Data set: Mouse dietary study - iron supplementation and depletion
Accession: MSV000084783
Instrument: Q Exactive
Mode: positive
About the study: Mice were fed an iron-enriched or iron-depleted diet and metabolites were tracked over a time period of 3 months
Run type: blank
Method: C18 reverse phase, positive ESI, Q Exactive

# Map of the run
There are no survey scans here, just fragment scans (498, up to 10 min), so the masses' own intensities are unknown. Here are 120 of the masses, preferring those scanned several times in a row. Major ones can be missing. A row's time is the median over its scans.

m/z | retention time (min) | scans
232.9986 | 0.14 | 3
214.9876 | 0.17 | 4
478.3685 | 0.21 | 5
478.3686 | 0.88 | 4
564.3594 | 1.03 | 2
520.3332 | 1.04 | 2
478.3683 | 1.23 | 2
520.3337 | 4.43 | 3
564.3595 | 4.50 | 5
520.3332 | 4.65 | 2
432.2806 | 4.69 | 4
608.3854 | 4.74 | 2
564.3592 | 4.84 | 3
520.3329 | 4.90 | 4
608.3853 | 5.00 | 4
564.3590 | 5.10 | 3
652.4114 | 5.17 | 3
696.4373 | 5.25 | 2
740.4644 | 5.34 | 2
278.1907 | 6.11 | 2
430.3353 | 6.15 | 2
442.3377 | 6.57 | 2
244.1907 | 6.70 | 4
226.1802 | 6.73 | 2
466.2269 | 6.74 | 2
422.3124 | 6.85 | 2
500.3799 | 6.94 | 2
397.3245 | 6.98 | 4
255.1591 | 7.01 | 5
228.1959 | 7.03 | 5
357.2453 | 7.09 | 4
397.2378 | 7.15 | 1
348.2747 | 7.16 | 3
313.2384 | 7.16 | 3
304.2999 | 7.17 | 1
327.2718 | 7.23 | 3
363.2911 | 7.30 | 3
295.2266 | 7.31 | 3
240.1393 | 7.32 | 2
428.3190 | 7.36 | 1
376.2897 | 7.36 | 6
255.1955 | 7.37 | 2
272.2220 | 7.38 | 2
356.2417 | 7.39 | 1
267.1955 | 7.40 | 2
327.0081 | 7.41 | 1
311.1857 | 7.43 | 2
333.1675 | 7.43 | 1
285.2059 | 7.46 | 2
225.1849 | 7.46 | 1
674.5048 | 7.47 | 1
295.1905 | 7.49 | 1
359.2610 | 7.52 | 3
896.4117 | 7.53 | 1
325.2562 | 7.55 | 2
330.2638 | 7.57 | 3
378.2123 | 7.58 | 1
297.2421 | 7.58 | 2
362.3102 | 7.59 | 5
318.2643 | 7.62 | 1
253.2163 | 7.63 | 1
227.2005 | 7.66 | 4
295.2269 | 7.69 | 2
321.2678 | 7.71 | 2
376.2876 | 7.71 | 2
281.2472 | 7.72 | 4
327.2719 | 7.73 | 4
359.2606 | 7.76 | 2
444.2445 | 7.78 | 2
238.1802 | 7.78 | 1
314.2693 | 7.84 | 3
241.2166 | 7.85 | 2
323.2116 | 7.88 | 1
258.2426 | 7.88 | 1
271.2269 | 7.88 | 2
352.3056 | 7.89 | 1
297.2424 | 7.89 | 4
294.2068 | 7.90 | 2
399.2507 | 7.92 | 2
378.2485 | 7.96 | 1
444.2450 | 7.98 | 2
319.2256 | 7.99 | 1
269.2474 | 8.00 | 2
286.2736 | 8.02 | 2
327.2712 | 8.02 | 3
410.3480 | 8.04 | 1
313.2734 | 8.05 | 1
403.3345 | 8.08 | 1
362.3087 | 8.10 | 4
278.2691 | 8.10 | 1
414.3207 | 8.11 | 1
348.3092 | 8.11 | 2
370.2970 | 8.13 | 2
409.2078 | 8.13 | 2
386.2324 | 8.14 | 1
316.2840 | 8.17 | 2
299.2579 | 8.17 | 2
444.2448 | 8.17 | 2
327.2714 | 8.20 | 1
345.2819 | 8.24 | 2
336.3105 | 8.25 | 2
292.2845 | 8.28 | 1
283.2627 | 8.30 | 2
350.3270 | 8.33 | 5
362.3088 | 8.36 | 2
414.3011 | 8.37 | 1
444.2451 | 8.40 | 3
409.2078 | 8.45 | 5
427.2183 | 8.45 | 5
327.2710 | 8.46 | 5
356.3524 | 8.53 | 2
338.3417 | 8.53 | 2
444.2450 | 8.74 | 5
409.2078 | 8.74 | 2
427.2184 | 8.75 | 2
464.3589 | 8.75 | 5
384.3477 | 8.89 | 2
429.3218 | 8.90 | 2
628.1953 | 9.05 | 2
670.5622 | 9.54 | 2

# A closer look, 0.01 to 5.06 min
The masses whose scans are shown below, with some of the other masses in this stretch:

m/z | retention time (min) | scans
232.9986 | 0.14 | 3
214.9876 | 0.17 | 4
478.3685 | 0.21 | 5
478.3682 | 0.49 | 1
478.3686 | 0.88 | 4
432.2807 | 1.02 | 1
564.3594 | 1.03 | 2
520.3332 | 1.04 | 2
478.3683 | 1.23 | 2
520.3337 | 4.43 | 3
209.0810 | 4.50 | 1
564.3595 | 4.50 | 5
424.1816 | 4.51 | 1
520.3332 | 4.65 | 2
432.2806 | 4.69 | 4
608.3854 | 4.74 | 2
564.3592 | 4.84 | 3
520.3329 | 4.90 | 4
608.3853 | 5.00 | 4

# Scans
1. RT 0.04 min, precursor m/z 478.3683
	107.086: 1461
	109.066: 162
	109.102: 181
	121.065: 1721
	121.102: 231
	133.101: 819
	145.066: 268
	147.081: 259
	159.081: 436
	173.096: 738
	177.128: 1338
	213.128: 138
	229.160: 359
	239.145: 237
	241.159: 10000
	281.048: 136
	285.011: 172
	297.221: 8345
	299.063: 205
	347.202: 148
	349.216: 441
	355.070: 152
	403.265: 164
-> Likely formula C32H44O2 ([M+NH4]+, ion C32H48NO2+). Estimated probability 0.87.
Possible structures for C32H44O2 [M+NH4]+ (probability): Cc1cc(C(C)(C)C)c(O)c(C2(c3cc(C)cc(C(C)(C)C)c3O)CCC3C4CCC(C4)C32)c1 (7%); Cc1cc(C2CC3CC2C2C(c4cc(C)cc(C(C)(C)C)c4O)CCC32)c(O)c(C(C)(C)C)c1 (6%); something else (87%)
Annotated peaks: 107.086: C8H11+; 121.065: C8H9O+; 133.101: C10H13+; 159.081: C11H11O+; 173.096: C12H13O+; 177.128: C12H17O+; 241.159: C17H21O+; 297.221: C21H29O+; 349.216: C24H29O2+

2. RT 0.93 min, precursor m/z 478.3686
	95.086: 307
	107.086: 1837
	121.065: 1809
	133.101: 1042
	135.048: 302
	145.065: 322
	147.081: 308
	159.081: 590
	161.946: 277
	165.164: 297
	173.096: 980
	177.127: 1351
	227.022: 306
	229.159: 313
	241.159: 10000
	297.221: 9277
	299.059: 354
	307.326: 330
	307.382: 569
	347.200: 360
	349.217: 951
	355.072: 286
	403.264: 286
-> Likely formula C32H44O2 ([M+NH4]+, ion C32H48NO2+). Estimated probability 0.87.
Possible structures for C32H44O2 [M+NH4]+ (probability): Cc1cc(C(C)(C)C)c(O)c(C2(c3cc(C)cc(C(C)(C)C)c3O)CCC3C4CCC(C4)C32)c1 (7%); Cc1cc(C2CC3CC2C2C(c4cc(C)cc(C(C)(C)C)c4O)CCC32)c(O)c(C(C)(C)C)c1 (6%); something else (87%)
Annotated peaks: 107.086: C8H11+; 121.065: C8H9O+; 133.101: C10H13+; 159.081: C11H11O+; 173.096: C12H13O+; 241.159: C17H21O+; 297.221: C21H29O+; 349.217: C24H29O2+

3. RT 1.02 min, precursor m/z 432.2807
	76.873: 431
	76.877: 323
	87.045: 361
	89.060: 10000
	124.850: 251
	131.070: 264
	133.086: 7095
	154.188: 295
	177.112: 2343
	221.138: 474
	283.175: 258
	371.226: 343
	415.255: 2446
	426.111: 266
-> Nonaethylene glycol, OCCOCCOCCOCCOCCOCCOCCOCCOCCO or a close isomer (C18H38O10, [M+NH4]+). Estimated probability 0.94. Class: Organooxygen compounds.
Possible structures for C18H38O10 [M+NH4]+ (probability): Nonaethylene glycol, OCCOCCOCCOCCOCCOCCOCCOCCOCCO (44%); something else (56%)
Annotated peaks: 89.060: C4H9O2+; 133.086: C6H13O3+; 177.112: C8H17O4+; 221.138: C10H21O5+; 415.255: C18H39O10+ (loss of NH3)

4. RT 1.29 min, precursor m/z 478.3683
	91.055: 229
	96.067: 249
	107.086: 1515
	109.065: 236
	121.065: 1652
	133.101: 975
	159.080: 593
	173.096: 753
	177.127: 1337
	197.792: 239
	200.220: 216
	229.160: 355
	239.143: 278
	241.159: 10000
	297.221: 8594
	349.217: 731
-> Composition C32H48NO2+; not identified further. Estimated probability 0.93.
Annotated peaks: 107.086: C8H11+; 121.065: C8H9O+; 133.101: C10H13+; 159.080: C11H11O+; 173.096: C12H13O+; 241.159: C17H21O+; 297.221: C21H29O+; 349.217: C24H29O2+

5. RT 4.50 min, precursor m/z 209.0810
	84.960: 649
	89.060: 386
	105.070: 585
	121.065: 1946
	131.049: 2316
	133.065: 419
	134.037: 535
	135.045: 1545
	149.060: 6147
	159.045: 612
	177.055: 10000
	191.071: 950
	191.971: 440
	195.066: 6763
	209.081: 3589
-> Composition C11H13O4+; not identified further. May be an in-source fragment. Estimated probability 1.00.
Annotated peaks: 105.070: C8H9+; 121.065: C8H9O+ (loss of C3H4O3); 131.049: C9H7O+ (loss of C2H6O3); 133.065: C9H9O+ (loss of C2H4O3); 135.045: C8H7O2+ (loss of C3H6O2); 149.060: C9H9O2+ (loss of C2H4O2); 159.045: C10H7O2+; 177.055: C10H9O3+ (loss of CH4O); 191.071: C11H11O3+ (loss of H2O); 195.066: C10H11O4+ (loss of CH2); 209.081: C11H13O4+ (precursor)

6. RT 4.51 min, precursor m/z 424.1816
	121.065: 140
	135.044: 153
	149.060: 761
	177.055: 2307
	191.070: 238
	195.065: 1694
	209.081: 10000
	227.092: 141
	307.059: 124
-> Likely formula C17H26O11 ([M+NH4]+, ion C17H30NO11+). Estimated probability 0.99. Class: Prenol lipids.
Possible structures for C17H26O11 [M+NH4]+ (probability): Ipolamiide, COC(=O)C1=COC(OC2OC(CO)C(O)C(O)C2O)C2C(C)(O)CCC12O (29%); 5,9-epi-penstemoside, COC(=O)C1=COC(OC2OC(CO)C(O)C(O)C2O)C2C(C)CC(O)C12O (6%); Shanzhiside methyl ester, COC(=O)C1=COC(OC2OC(CO)C(O)C(O)C2O)C2C1C(O)CC2(C)O (6%); something else (59%)
Annotated peaks: 149.060: C9H9O2+; 177.055: C10H9O3+; 195.065: C10H11O4+; 209.081: C11H13O4+

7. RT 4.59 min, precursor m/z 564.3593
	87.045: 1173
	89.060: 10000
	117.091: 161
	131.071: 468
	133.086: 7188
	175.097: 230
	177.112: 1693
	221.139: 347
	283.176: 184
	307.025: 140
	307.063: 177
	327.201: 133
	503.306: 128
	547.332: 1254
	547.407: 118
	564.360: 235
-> dodecaethylene glycol, C24H50O13, [M+NH4]+, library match (level 2). SMILES OCCOCCOCCOCCOCCOCCOCCOCCOCCOCCOCCOCCO Isomers are not excluded. (Organic oxygen compounds / Organooxygen compounds).
Annotated peaks: 87.045: C4H7O2+; 89.060: C4H9O2+ from *CCOCCO; 117.091: C6H13O2+; 131.071: C6H11O3+; 133.086: C6H13O3+ from *CCOCCOCCO; 175.097: C8H15O4+; 177.112: C8H17O4+ from *CCOCCOCCOCCO; 221.139: C10H21O5+ from *CCOCCOCCOCCOCCO; 503.306: C22H47O12+ from *OCCOCCOCCOCCOCCOCCOCCOCCOCCOCCOCCO; 547.332: C24H51O13+ (loss of NH3); 564.360: C24H54NO13+ (precursor)

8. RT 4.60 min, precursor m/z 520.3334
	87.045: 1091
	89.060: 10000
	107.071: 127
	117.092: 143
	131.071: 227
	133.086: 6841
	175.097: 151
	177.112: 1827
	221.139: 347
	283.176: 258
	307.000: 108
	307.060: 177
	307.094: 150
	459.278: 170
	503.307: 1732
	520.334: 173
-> [M+NH4]+ of undecaethylene glycol (C22H46O12); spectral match. OCCOCCOCCOCCOCCOCCOCCOCCOCCOCCOCCO.
Annotated peaks: 87.045: C4H7O2+; 89.060: C4H9O2+ from *CCOCCO; 131.071: C6H11O3+; 133.086: C6H13O3+ from *CCOCCOCCO; 175.097: C8H15O4+; 177.112: C8H17O4+ from *CCOCCOCCOCCO; 221.139: C10H21O5+ from *CCOCCOCCOCCOCCO; 503.307: C22H47O12+ (loss of NH3); 520.334: C22H50NO12+ (precursor)

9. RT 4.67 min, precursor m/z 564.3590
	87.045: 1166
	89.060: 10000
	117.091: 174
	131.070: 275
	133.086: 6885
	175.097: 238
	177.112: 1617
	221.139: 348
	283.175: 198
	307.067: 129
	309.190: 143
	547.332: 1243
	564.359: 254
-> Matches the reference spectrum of dodecaethylene glycol. Formula C24H50O13, ion [M+NH4]+, structure OCCOCCOCCOCCOCCOCCOCCOCCOCCOCCOCCOCCO.
Annotated peaks: 87.045: C4H7O2+; 89.060: C4H9O2+ from *CCOCCO; 117.091: C6H13O2+; 131.070: C6H11O3+; 133.086: C6H13O3+ from *CCOCCOCCO; 175.097: C8H15O4+; 177.112: C8H17O4+ from *CCOCCOCCOCCO; 221.139: C10H21O5+ from *CCOCCOCCOCCOCCO; 309.190: C14H29O7+ from *CCOCCOCCOCCOCCOCCOCCO; 547.332: C24H51O13+ (loss of NH3); 564.359: C24H54NO13+ (precursor)

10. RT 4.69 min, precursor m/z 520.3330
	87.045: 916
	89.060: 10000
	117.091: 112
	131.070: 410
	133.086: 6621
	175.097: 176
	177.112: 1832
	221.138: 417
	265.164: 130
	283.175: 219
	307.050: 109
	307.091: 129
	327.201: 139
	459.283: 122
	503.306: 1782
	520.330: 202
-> Neutral formula C22H46O12 ([M+NH4]+); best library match undecaethylene glycol, SMILES OCCOCCOCCOCCOCCOCCOCCOCCOCCOCCOCCO. No standard was run, so an isomer is possible.
Annotated peaks: 87.045: C4H7O2+; 89.060: C4H9O2+ from *CCOCCO; 131.070: C6H11O3+; 133.086: C6H13O3+ from *CCOCCOCCO; 175.097: C8H15O4+; 177.112: C8H17O4+ from *CCOCCOCCOCCO; 221.138: C10H21O5+ from *CCOCCOCCOCCOCCO; 503.306: C22H47O12+ (loss of NH3); 520.330: C22H50NO12+ (precursor)

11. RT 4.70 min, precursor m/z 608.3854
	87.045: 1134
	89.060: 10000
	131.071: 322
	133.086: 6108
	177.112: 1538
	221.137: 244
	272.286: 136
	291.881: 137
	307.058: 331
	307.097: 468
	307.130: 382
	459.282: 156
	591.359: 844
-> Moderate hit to HO-PEG13-OH, OCCOCCOCCOCCOCCOCCOCCOCCOCCOCCOCCOCCOCCO; C26H54O14 as [M+NH4]+. The formula is firmer than the structure.
Annotated peaks: 87.045: C4H7O2+; 89.060: C4H9O2+; 133.086: C6H13O3+; 177.112: C8H17O4+

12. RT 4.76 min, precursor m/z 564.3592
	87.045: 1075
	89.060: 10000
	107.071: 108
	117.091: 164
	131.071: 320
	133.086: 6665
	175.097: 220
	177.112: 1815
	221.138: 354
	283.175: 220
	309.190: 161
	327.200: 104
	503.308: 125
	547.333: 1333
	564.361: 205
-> dodecaethylene glycol, C24H50O13, [M+NH4]+, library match (level 2). SMILES OCCOCCOCCOCCOCCOCCOCCOCCOCCOCCOCCOCCO.
Annotated peaks: 87.045: C4H7O2+; 89.060: C4H9O2+ from *CCOCCO; 117.091: C6H13O2+; 131.071: C6H11O3+; 133.086: C6H13O3+ from *CCOCCOCCO; 175.097: C8H15O4+; 177.112: C8H17O4+ from *CCOCCOCCOCCO; 221.138: C10H21O5+ from *CCOCCOCCOCCOCCO; 309.190: C14H29O7+ from *CCOCCOCCOCCOCCOCCOCCO; 547.333: C24H51O13+ (loss of NH3); 564.361: C24H54NO13+ (precursor)

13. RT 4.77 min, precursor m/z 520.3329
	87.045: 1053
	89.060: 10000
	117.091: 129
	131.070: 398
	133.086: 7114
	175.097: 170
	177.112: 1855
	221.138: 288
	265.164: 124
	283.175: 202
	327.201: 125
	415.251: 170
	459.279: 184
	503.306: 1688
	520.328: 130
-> Neutral formula C22H46O12 ([M+NH4]+); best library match undecaethylene glycol, SMILES OCCOCCOCCOCCOCCOCCOCCOCCOCCOCCOCCO. Compound class: Organic oxygen compounds / Organooxygen compounds.
Annotated peaks: 87.045: C4H7O2+; 89.060: C4H9O2+ from *CCOCCO; 131.070: C6H11O3+; 133.086: C6H13O3+ from *CCOCCOCCO; 175.097: C8H15O4+; 177.112: C8H17O4+ from *CCOCCOCCOCCO; 221.138: C10H21O5+ from *CCOCCOCCOCCOCCO; 503.306: C22H47O12+ (loss of NH3)

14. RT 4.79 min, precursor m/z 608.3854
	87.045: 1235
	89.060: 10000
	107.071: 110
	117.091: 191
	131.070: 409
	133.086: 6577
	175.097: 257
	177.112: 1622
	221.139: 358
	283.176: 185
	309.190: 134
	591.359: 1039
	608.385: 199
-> Formula C26H54O14, ion [M+NH4]+. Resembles HO-PEG13-OH (OCCOCCOCCOCCOCCOCCOCCOCCOCCOCCOCCOCCOCCO) but not peak for peak; possibly an isomer.
Annotated peaks: 87.045: C4H7O2+; 89.060: C4H9O2+; 117.091: C6H13O2+; 133.086: C6H13O3+; 177.112: C8H17O4+; 221.139: C10H21O5+; 608.385: C26H58NO14+ (precursor)

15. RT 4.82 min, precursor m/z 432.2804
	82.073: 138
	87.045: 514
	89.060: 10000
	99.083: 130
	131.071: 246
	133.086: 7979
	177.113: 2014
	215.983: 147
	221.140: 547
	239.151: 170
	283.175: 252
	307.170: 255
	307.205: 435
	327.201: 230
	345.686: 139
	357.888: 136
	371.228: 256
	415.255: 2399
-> [M+NH4]+ of C18H38O10, probably Nonaethylene glycol, OCCOCCOCCOCCOCCOCCOCCOCCOCCO. Estimated probability 0.70.
Possible structures for C18H38O10 [M+NH4]+ (probability): Nonaethylene glycol, OCCOCCOCCOCCOCCOCCOCCOCCOCCO (70%); something else (30%)
Annotated peaks: 87.045: C4H7O2+; 89.060: C4H9O2+ from *CCOCCO; 133.086: C6H13O3+ from *CCOCCOCCO; 177.113: C8H17O4+ from *CCOCCOCCOCCO; 221.140: C10H21O5+ from *CCOCCOCCOCCOCCO; 415.255: C18H39O10+ (loss of NH3)

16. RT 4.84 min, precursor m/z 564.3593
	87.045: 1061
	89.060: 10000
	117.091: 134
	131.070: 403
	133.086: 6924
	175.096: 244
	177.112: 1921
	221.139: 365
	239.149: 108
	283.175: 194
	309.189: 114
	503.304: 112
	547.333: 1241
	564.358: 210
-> Neutral formula C24H50O13 ([M+NH4]+); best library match dodecaethylene glycol, SMILES OCCOCCOCCOCCOCCOCCOCCOCCOCCOCCOCCOCCO. Belongs to Organic oxygen compounds / Organooxygen compounds.
Annotated peaks: 87.045: C4H7O2+; 89.060: C4H9O2+ from *CCOCCO; 117.091: C6H13O2+; 131.070: C6H11O3+; 133.086: C6H13O3+ from *CCOCCOCCO; 175.096: C8H15O4+; 177.112: C8H17O4+ from *CCOCCOCCOCCO; 221.139: C10H21O5+ from *CCOCCOCCOCCOCCO; 547.333: C24H51O13+ (loss of NH3); 564.358: C24H54NO13+ (precursor)

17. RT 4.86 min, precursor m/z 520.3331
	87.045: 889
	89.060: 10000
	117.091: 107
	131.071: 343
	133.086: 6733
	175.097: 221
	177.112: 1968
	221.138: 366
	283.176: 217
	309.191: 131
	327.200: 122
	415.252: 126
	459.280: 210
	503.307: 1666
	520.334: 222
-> undecaethylene glycol, C22H46O12, [M+NH4]+, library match (level 2). SMILES OCCOCCOCCOCCOCCOCCOCCOCCOCCOCCOCCO.
Annotated peaks: 87.045: C4H7O2+; 89.060: C4H9O2+ from *CCOCCO; 131.071: C6H11O3+; 133.086: C6H13O3+ from *CCOCCOCCO; 175.097: C8H15O4+; 177.112: C8H17O4+ from *CCOCCOCCOCCO; 221.138: C10H21O5+ from *CCOCCOCCOCCOCCO; 503.307: C22H47O12+ (loss of NH3); 520.334: C22H50NO12+ (precursor)

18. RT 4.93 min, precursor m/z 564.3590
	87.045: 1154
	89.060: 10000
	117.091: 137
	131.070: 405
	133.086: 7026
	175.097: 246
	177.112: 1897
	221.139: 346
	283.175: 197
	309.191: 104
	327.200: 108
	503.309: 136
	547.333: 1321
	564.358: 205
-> Putatively dodecaethylene glycol (C24H50O13, [M+NH4]+): OCCOCCOCCOCCOCCOCCOCCOCCOCCOCCOCCOCCO. (Organic oxygen compounds > Organooxygen compounds).
Annotated peaks: 87.045: C4H7O2+; 89.060: C4H9O2+ from *CCOCCO; 117.091: C6H13O2+; 131.070: C6H11O3+; 133.086: C6H13O3+ from *CCOCCOCCO; 175.097: C8H15O4+; 177.112: C8H17O4+ from *CCOCCOCCOCCO; 221.139: C10H21O5+ from *CCOCCOCCOCCOCCO; 309.191: C14H29O7+ from *CCOCCOCCOCCOCCOCCOCCO; 547.333: C24H51O13+ (loss of NH3); 564.358: C24H54NO13+ (precursor)

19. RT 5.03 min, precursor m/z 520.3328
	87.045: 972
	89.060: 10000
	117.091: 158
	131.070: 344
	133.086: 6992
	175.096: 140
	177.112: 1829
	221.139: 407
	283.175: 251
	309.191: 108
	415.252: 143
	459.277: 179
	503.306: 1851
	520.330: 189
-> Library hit: undecaethylene glycol; C22H46O12; [M+NH4]+; O(CCOCCO)CCOCCOCCOCCOCCOCCOCCOCCOCCO.
Annotated peaks: 87.045: C4H7O2+; 89.060: C4H9O2+ from *CCOCCO; 131.070: C6H11O3+; 133.086: C6H13O3+ from *CCOCCOCCO; 175.096: C8H15O4+; 177.112: C8H17O4+ from *CCOCCOCCOCCO; 221.139: C10H21O5+ from *CCOCCOCCOCCOCCO; 503.306: C22H47O12+ (loss of NH3); 520.330: C22H50NO12+ (precursor)

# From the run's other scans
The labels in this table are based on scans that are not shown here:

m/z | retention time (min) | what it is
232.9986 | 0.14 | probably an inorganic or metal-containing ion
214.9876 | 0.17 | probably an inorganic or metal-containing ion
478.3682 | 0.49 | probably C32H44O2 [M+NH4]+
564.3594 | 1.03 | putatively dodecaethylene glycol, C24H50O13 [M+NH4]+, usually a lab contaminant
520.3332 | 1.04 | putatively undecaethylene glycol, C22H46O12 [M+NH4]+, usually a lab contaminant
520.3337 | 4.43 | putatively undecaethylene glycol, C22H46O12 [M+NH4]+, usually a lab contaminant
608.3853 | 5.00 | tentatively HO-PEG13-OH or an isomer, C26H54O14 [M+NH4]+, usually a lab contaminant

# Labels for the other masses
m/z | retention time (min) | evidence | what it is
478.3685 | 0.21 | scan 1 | probably C32H44O2 [M+NH4]+
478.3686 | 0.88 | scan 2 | probably C32H44O2 [M+NH4]+
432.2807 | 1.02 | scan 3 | Nonaethylene glycol or an isomer, C18H38O10 [M+NH4]+, usually a lab contaminant
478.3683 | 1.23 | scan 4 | C32H48NO2+
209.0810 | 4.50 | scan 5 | C11H13O4+
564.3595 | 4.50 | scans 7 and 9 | putatively dodecaethylene glycol, C24H50O13 [M+NH4]+, usually a lab contaminant
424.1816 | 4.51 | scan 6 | probably C17H26O11 [M+NH4]+
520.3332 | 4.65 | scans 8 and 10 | putatively undecaethylene glycol, C22H46O12 [M+NH4]+, usually a lab contaminant
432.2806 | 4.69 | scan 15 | likely Nonaethylene glycol, C18H38O10 [M+NH4]+, usually a lab contaminant
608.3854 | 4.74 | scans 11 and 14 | tentatively HO-PEG13-OH or an isomer, C26H54O14 [M+NH4]+, usually a lab contaminant
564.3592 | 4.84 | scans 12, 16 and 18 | putatively dodecaethylene glycol, C24H50O13 [M+NH4]+, usually a lab contaminant
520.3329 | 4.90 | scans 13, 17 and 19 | putatively undecaethylene glycol, C22H46O12 [M+NH4]+, usually a lab contaminant